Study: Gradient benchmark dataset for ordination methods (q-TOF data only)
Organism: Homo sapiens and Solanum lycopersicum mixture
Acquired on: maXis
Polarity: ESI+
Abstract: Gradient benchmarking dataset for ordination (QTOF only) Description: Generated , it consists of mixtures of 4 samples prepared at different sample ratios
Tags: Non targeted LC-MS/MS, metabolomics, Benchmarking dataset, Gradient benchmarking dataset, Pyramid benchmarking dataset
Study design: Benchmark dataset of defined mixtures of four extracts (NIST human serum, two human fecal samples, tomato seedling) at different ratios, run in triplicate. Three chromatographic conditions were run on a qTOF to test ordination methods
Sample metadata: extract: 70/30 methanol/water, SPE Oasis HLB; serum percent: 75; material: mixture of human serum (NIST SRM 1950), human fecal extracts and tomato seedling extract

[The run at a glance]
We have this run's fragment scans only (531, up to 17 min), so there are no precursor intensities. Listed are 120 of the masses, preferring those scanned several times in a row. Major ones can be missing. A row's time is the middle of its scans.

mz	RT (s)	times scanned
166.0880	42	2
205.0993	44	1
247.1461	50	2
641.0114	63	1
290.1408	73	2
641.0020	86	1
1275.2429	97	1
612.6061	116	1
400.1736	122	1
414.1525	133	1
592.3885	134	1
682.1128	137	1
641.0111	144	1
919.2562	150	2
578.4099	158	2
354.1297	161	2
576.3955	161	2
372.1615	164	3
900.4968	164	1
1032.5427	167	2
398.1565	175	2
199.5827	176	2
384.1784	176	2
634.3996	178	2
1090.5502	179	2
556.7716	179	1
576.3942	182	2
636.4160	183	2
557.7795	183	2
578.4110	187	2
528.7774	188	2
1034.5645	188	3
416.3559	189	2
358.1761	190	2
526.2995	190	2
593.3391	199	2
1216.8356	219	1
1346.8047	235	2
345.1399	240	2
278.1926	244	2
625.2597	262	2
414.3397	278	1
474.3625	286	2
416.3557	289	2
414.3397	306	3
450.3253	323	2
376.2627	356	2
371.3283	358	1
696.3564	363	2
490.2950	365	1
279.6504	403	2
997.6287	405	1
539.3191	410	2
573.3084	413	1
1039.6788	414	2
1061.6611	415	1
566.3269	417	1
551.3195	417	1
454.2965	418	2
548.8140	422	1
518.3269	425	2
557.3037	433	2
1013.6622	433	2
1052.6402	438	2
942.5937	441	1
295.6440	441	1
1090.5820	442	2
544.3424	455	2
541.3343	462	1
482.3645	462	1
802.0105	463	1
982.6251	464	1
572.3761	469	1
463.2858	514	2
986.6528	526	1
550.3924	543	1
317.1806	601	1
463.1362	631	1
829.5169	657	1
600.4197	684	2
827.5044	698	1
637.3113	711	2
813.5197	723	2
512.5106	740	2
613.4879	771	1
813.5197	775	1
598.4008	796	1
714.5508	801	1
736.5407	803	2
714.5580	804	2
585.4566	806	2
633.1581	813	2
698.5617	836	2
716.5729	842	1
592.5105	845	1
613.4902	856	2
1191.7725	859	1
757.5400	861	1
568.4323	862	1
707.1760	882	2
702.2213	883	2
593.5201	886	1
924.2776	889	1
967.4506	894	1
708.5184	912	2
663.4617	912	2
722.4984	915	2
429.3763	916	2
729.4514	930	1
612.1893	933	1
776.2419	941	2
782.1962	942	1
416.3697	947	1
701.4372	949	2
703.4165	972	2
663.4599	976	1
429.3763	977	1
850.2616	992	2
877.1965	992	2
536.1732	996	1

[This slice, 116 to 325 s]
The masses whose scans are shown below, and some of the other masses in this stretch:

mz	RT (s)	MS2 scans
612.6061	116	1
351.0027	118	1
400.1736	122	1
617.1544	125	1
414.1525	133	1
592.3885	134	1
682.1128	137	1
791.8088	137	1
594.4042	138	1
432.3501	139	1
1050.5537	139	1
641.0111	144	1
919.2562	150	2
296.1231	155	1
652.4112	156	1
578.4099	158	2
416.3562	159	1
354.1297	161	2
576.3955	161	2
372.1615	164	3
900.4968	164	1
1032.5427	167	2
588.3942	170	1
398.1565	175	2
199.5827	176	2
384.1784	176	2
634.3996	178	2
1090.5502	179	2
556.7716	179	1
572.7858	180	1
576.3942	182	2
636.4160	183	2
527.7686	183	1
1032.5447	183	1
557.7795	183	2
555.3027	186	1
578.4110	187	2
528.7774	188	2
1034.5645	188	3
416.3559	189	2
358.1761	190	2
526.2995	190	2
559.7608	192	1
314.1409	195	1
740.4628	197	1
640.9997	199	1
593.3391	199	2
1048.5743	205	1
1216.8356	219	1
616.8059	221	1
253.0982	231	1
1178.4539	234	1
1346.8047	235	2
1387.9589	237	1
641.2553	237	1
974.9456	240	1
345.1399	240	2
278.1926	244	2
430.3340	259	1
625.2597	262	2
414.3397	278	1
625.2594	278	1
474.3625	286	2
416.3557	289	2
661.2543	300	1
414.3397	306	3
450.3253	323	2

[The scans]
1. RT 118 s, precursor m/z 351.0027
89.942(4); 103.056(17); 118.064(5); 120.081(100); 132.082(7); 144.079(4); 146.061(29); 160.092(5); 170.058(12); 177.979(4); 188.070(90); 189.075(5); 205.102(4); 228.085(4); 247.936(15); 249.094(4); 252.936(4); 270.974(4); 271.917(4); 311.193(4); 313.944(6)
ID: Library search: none. Formula: undetermined. Small ions: 132.082 C9H10N+, 120.081 C8H10N+. Often a marker: 120.081 (phenylalanine immonium); isomers are possible.

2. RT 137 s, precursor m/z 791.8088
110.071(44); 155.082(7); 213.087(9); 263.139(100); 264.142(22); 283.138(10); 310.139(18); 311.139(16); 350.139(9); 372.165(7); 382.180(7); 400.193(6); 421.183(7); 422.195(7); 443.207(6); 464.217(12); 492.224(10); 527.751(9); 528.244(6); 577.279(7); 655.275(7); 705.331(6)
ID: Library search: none. Formula: undetermined. Small ions: 155.082 C7H11N2O2+, 110.071 C5H8N3+. Often a marker: 110.071 (histidine immonium); isomers are possible.

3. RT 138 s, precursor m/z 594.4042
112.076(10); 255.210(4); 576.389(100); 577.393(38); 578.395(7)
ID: Ion formula probably C33H56NO8+. Likely class: Steroids and steroid derivatives.
Annotated peaks:
- 112.076: C6H10NO+
- 576.389: C33H54NO7+ (H2O lost)

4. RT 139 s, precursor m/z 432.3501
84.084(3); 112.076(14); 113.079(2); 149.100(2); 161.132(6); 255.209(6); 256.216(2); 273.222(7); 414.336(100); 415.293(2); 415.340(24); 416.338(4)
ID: Ion formula probably C27H46NO3+. This ion alone may not settle the call.
Annotated peaks:
- 112.076: C6H10NO+
- 161.132: C12H17+
- 273.222: C19H29O+
- 414.336: C27H44NO2+ (H2O lost)

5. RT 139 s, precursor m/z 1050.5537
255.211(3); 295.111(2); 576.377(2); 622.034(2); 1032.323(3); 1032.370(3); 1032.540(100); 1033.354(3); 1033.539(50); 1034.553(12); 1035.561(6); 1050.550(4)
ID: Ion formula probably C50H84NO22+. This ion alone may not settle the call.
Annotated peaks:
- 1032.540: C50H82NO21+ (H2O lost)
- 1050.550: precursor

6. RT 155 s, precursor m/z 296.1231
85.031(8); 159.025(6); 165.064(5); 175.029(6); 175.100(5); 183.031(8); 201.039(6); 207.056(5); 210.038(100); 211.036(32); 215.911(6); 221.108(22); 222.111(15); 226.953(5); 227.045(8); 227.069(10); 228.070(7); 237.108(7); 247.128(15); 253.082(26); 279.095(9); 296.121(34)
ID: Likely c1ccc2c(c1)N=C(N1CCNCC1)c1ccccc1S2 (C17H17N3S, [M+H]+). Likely class: Benzothiazepines.
Annotated peaks:
- 210.038: C13H8NS+ (C4H10N2 lost)
- 221.108: C15H13N2+ (C2H5NS lost)
- 279.095: C17H15N2S+ (NH3 lost)
- 296.121: precursor
Structure candidates for C17H17N3S [M+H]+, most likely first:
- c1ccc2c(c1)N=C(N1CCNCC1)c1ccccc1S2, p=0.88
- none of these, p=0.12

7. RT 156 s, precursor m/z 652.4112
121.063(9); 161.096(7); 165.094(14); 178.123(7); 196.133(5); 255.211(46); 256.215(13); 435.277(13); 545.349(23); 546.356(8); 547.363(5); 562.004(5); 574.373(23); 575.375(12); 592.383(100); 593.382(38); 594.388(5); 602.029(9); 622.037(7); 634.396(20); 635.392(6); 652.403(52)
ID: Ion C35H58NO10+, likely [M+H]+ of C35H57NO10; structure open.
Annotated peaks:
- 161.096: C11H13O+
- 178.123: C11H16NO+
- 196.133: C11H18NO2+
- 255.211: C19H27+
- 545.349: C32H49O7+
- 547.363: C32H51O7+
- 574.373: C33H52NO7+ (C2H6O3 lost)
- 592.383: C33H54NO8+ (C2H4O2 lost)
- 634.396: C35H56NO9+ (H2O lost)
- 652.403: precursor
Structure candidates for C35H57NO10 [M+H]+, most likely first:
- CC(=O)OC1CC(CO)CNC12OC1CC3C4CCC5CC(OC6OC(CO)C(O)C(O)C6O)CCC5(C)C4CCC3(C)C1C2C (in silico), p=0.21
- none of these, p=0.79

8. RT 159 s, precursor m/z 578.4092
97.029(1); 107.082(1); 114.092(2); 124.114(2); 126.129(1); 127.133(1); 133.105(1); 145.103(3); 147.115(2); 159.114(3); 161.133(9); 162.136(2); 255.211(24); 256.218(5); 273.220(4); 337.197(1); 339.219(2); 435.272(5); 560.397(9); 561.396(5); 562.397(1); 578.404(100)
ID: [M+H]+ of C33H55NO7; a weak lead is CC1CCC2(NC1)OC1CC3C4CCC5CC(OC6OC(CO)C(O)C(O)C6O)CCC5(C)C4CCC3(C)C1C2C or something close to it. Likely class: Steroids and steroid derivatives. A better scan would help confirm this.
Annotated peaks:
- 97.029: C5H5O2+
- 114.092: C6H12NO+
- 161.133: C12H17+
- 255.211: C19H27+
- 256.218: C19H28+•
- 560.397: C33H54NO6+ (H2O lost)
- 578.404: precursor

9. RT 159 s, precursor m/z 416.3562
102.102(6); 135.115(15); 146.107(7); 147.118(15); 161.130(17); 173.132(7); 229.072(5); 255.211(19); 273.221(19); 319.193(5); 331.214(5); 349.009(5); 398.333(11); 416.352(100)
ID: The ion is C27H46NO2+.

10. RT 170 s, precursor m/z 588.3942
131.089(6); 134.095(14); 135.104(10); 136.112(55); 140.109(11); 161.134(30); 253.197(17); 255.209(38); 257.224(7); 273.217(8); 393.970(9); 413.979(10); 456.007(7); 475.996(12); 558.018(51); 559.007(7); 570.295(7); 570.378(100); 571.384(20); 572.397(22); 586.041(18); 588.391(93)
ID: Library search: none. Formula: undetermined. Neutral losses: H2O to 570.378. Small ions: 136.112 C9H14N+.

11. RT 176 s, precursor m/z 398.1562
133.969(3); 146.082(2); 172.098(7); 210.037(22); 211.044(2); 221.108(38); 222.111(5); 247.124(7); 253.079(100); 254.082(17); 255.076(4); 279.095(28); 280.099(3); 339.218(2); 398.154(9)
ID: Likely O=C(O)COCCN1CCN(C2=Nc3ccccc3Sc3ccccc32)CC1 (C21H23N3O3S, [M+H]+). Likely class: Benzothiazepines.
Annotated peaks:
- 210.037: C13H8NS+
- 221.108: C15H13N2+
- 253.079: C15H13N2S+
- 255.076: C14H11N2O3+
- 279.095: C17H15N2S+
- 398.154: precursor
Structure candidates for C21H23N3O3S [M+H]+, most likely first:
- O=C(O)COCCN1CCN(C2=Nc3ccccc3Sc3ccccc32)CC1, p=0.73
- none of these, p=0.27

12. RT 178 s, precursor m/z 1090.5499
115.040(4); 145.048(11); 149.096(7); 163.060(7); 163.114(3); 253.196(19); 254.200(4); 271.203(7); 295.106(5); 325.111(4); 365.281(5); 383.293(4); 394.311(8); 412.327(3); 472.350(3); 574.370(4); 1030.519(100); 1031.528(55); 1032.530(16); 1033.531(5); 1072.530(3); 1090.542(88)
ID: Ion C52H84NO23+, likely [M+H]+ of C52H83NO23; structure open.
Annotated peaks:
- 115.040: C5H7O3+
- 149.096: C10H13O+
- 163.060: C6H11O5+
- 253.196: C19H25+
- 394.311: C27H40NO+
- 1030.519: C50H80NO21+ (C2H4O2 lost)
- 1031.528: C50H81NO21+•
- 1090.542: precursor
Structure candidates for C52H83NO23 [M+H]+, most likely first:
- CC(=O)OC1CC(C)CNC12OC1CC3C4CC=C5CC(OC6OC(CO)C(OC7OC(CO)C(O)C(OC8OCC(O)C(O)C8O)C7OC7OC(CO)C(O)C(O)C7O)C(O)C6O)CCC5(C)C4CCC3(C)C1C2C (in silico), p=0.20
- none of these, p=0.80

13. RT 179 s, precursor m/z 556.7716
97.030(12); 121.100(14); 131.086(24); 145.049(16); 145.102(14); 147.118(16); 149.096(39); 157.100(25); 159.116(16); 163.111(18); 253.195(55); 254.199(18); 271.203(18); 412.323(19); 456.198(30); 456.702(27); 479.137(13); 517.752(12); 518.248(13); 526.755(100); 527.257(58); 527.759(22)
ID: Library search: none. Formula: undetermined. Small ions: 149.096 C10H13O+, 147.118 C11H15+, 145.102 C11H13+, 131.086 C10H11+.

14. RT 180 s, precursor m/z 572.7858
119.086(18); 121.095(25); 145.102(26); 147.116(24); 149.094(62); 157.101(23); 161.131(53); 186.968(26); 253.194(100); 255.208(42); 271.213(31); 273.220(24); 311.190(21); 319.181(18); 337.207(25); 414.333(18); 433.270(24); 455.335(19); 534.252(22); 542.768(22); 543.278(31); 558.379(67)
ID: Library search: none. Formula: undetermined. Small ions: 157.101 C12H13+, 145.102 C11H13+, 119.086 C9H11+.

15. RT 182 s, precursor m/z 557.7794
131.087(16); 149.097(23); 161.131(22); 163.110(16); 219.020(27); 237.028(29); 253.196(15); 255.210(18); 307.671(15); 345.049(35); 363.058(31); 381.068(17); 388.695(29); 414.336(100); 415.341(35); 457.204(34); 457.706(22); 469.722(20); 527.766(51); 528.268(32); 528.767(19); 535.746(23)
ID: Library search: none. Formula: undetermined. Neutral losses: CH2O to 527.766.

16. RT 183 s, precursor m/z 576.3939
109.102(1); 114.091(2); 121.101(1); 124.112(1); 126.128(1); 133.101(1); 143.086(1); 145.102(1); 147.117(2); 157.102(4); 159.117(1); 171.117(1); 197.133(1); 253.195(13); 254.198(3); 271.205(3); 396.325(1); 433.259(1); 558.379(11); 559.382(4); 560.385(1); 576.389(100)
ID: [M+H]+ of C33H53NO7; a weak lead is 3beta-{O-glucopyranosyloxy}-22alphaN-spirosol-5-ene, CC1CCC2(NC1)OC1CC3C4CC=C5CC(OC6OC(CO)C(O)C(O)C6O)CCC5(C)C4CCC3(C)C1C2C or something close to it. Likely class: Steroids and steroid derivatives.
Annotated peaks:
- 109.102: C8H13+
- 114.091: C6H12NO+
- 121.101: C9H13+
- 124.112: C8H14N+
- 126.128: C8H16N+
- 133.101: C10H13+
- 143.086: C11H11+
- 145.102: C11H13+
- 147.117: C11H15+
- 157.102: C12H13+
- 159.117: C12H15+
- 171.117: C13H15+
- 197.133: C15H17+
- 253.195: C19H25+
- 271.205: C19H27O+
- 396.325: C27H42NO+
- 433.259: C25H37O6+
- 558.379: C33H52NO6+ (H2O lost)
- 576.389: precursor

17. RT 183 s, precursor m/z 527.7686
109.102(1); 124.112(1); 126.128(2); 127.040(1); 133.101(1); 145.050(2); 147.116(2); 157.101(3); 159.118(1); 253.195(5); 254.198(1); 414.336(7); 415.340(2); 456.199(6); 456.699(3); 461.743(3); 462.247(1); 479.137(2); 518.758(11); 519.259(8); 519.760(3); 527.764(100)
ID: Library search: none. Formula: undetermined. Small ions: 157.101 C12H13+, 133.101 C10H13+, 127.040 C6H7O3+, 126.128 C8H16N+, 124.112 C8H14N+.

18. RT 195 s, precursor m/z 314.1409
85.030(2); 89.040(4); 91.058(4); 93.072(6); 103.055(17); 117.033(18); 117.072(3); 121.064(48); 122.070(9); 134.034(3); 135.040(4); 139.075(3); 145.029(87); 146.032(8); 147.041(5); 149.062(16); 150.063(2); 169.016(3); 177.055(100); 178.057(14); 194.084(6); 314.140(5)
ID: Ion formula probably C18H20NO4+. This spectrum alone may not be enough to confirm it.
Annotated peaks:
- 103.055: C8H7+
- 117.033: C8H5O+
- 121.064: C8H9O+
- 145.029: C9H5O2+
- 177.055: C10H9O3+
- 314.140: precursor

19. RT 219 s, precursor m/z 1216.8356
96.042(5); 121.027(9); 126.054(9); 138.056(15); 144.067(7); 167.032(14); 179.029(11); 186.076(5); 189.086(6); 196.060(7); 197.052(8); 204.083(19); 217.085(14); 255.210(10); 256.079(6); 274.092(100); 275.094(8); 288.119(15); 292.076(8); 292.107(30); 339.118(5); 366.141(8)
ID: [M+H-H2O]+ of C62H111N11O14; a weak lead is CC=CCC(C)C(O)C1C(=O)NC(CC)C(=O)N(C)CC(=O)N(C)C(CC(C)(C)O)C(=O)NC(C(C)C)C(=O)N(C)C(CC(C)(C)O)C(=O)NC(C)C(=O)NC(C)C(=O)N(C)C(CC(C)C)C(=O)N(C)C(CC(C)C)C(=O)N(C)C(C(C)C)C(=O)N1C or something close to it.
Annotated peaks:
- 126.054: C6H8NO2+
- 138.056: C7H8NO2+
- 167.032: C6H5N3O3+•
- 179.029: C4H7N2O6+
- 186.076: C8H12NO4+
- 189.086: C7H13N2O4+
- 196.060: C9H10NO4+
- 217.085: C11H11N3O2+•
- 256.079: C7H10N7O4+
- 274.092: C11H16NO7+
- 292.107: C13H10N9+

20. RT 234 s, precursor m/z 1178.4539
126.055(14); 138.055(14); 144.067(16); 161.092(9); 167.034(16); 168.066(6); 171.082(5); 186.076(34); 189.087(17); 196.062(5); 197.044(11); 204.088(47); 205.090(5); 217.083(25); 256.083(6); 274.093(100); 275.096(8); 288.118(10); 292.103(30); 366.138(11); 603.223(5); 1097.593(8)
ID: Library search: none. Formula: undetermined. Small ions: 168.066 C8H10NO3+, 161.092 C6H13N2O3+, 138.055 C7H8NO2+, 126.055 C6H8NO2+.

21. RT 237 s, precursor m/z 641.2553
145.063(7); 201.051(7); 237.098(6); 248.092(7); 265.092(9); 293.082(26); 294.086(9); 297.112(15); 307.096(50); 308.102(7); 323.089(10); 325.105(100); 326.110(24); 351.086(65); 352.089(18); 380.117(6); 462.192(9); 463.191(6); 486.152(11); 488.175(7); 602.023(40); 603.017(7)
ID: Ion C36H37N2O9+, likely [M+H]+ of C36H36N2O9; structure open.

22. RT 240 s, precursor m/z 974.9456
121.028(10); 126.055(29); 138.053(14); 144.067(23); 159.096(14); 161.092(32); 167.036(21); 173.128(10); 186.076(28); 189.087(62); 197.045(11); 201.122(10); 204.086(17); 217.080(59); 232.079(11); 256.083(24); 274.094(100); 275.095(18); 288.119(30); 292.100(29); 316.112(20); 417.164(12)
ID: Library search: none. Formula: undetermined. Small ions: 161.092 C6H13N2O3+, 126.055 C6H8NO2+.

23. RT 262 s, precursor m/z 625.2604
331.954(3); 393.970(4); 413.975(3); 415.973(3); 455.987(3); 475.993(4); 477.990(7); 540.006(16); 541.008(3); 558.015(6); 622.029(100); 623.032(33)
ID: Ion formula probably C36H37N2O8+. Much of the strong signal is not assigned to this ion.

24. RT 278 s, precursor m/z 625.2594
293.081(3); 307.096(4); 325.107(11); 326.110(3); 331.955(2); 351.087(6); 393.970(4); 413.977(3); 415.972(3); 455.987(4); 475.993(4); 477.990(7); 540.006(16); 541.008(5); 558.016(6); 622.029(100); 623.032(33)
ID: The ion is C36H37N2O8+. Much of the strong signal is not assigned to this ion.

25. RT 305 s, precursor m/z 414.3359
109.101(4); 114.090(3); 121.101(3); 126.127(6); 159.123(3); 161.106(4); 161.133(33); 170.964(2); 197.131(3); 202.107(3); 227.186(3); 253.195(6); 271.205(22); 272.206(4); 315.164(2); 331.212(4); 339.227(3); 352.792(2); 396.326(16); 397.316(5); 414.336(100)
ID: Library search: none. Formula: undetermined. Small ions: 126.127 C8H16N+, 121.101 C9H13+.

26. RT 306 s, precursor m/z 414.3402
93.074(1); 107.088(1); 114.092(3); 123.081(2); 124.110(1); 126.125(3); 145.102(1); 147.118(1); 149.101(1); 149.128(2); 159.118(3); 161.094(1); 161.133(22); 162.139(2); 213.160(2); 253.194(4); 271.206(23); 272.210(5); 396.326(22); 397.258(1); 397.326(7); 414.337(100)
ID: Ion formula probably C27H44NO2+. May be an in-source fragment.
Annotated peaks:
- 114.092: C6H12NO+
- 123.081: C8H11O+
- 145.102: C11H13+
- 161.133: C12H17+
- 271.206: C19H27O+
- 396.326: C27H42NO+ (H2O lost)
- 414.337: precursor

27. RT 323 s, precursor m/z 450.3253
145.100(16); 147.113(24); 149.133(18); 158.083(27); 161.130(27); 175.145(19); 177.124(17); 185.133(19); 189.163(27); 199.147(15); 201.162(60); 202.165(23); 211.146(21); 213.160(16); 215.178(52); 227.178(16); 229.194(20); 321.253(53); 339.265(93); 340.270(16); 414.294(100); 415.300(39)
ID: Ion formula probably C26H44NO5+. This ion alone may not settle the call. Much of the strong signal is not assigned to this ion.

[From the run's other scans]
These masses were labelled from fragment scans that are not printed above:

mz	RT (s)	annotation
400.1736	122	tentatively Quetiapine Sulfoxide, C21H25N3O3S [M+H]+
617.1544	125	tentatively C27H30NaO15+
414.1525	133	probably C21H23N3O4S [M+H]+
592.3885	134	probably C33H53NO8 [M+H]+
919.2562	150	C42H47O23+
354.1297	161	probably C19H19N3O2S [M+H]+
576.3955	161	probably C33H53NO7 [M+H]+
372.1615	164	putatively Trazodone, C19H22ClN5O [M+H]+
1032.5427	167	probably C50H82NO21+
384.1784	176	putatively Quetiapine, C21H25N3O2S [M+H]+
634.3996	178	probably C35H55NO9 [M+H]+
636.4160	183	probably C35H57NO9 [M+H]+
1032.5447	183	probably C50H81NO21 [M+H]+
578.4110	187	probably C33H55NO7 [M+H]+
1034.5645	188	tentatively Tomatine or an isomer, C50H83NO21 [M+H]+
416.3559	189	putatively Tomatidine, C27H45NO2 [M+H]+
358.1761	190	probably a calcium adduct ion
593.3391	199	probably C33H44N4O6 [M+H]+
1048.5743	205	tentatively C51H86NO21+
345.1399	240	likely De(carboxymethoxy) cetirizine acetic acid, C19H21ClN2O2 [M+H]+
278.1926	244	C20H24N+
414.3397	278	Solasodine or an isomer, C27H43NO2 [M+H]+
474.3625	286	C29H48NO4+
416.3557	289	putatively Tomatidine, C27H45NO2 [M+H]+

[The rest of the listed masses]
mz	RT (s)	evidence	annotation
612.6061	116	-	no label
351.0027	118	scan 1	no label
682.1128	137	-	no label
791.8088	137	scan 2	no label
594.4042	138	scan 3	tentatively C33H56NO8+
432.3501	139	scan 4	tentatively C27H46NO3+
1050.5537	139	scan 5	tentatively C50H84NO22+
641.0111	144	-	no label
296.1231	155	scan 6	likely c1ccc2c(c1)N=C(N1CCNCC1)c1ccccc1S2, C17H17N3S [M+H]+
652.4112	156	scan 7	probably C35H57NO10 [M+H]+
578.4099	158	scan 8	tentatively CC1CCC2(NC1)OC1CC3C4CCC5CC(OC6OC(CO)C(O)C(O)C6O)CCC5(C)C4CCC3(C)C1C2C or an isomer, C33H55NO7 [M+H]+
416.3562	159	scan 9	probably C27H46NO2+
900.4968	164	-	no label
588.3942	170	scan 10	no label
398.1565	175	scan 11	likely O=C(O)COCCN1CCN(C2=Nc3ccccc3Sc3ccccc32)CC1, C21H23N3O3S [M+H]+
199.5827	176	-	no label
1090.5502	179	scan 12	probably C52H83NO23 [M+H]+
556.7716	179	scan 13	no label
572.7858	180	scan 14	no label
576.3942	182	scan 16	tentatively 3beta-{O-glucopyranosyloxy}-22alphaN-spirosol-5-ene or an isomer, C33H53NO7 [M+H]+
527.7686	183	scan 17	no label
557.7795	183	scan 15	no label
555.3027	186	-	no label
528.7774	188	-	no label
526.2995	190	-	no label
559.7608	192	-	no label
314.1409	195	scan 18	tentatively C18H20NO4+
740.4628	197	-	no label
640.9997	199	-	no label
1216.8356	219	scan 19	tentatively CC=CCC(C)C(O)C1C(=O)NC(CC)C(=O)N(C)CC(=O)N(C)C(CC(C)(C)O)C(=O)NC(C(C)C)C(=O)N(C)C(CC(C)(C)O)C(=O)NC(C)C(=O)NC(C)C(=O)N(C)C(CC(C)C)C(=O)N(C)C(CC(C)C)C(=O)N(C)C(C(C)C)C(=O)N1C or an isomer, C62H111N11O14 [M+H-H2O]+
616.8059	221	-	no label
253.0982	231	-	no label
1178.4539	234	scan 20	no label
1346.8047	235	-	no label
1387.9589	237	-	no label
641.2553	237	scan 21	probably C36H36N2O9 [M+H]+
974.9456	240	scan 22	no label
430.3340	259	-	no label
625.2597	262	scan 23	tentatively C36H37N2O8+ (the spectrum may be mixed)
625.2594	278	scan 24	probably C36H37N2O8+ (the spectrum may be mixed)
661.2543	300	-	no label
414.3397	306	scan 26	tentatively C27H44NO2+
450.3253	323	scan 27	tentatively C26H44NO5+ (the spectrum may be mixed)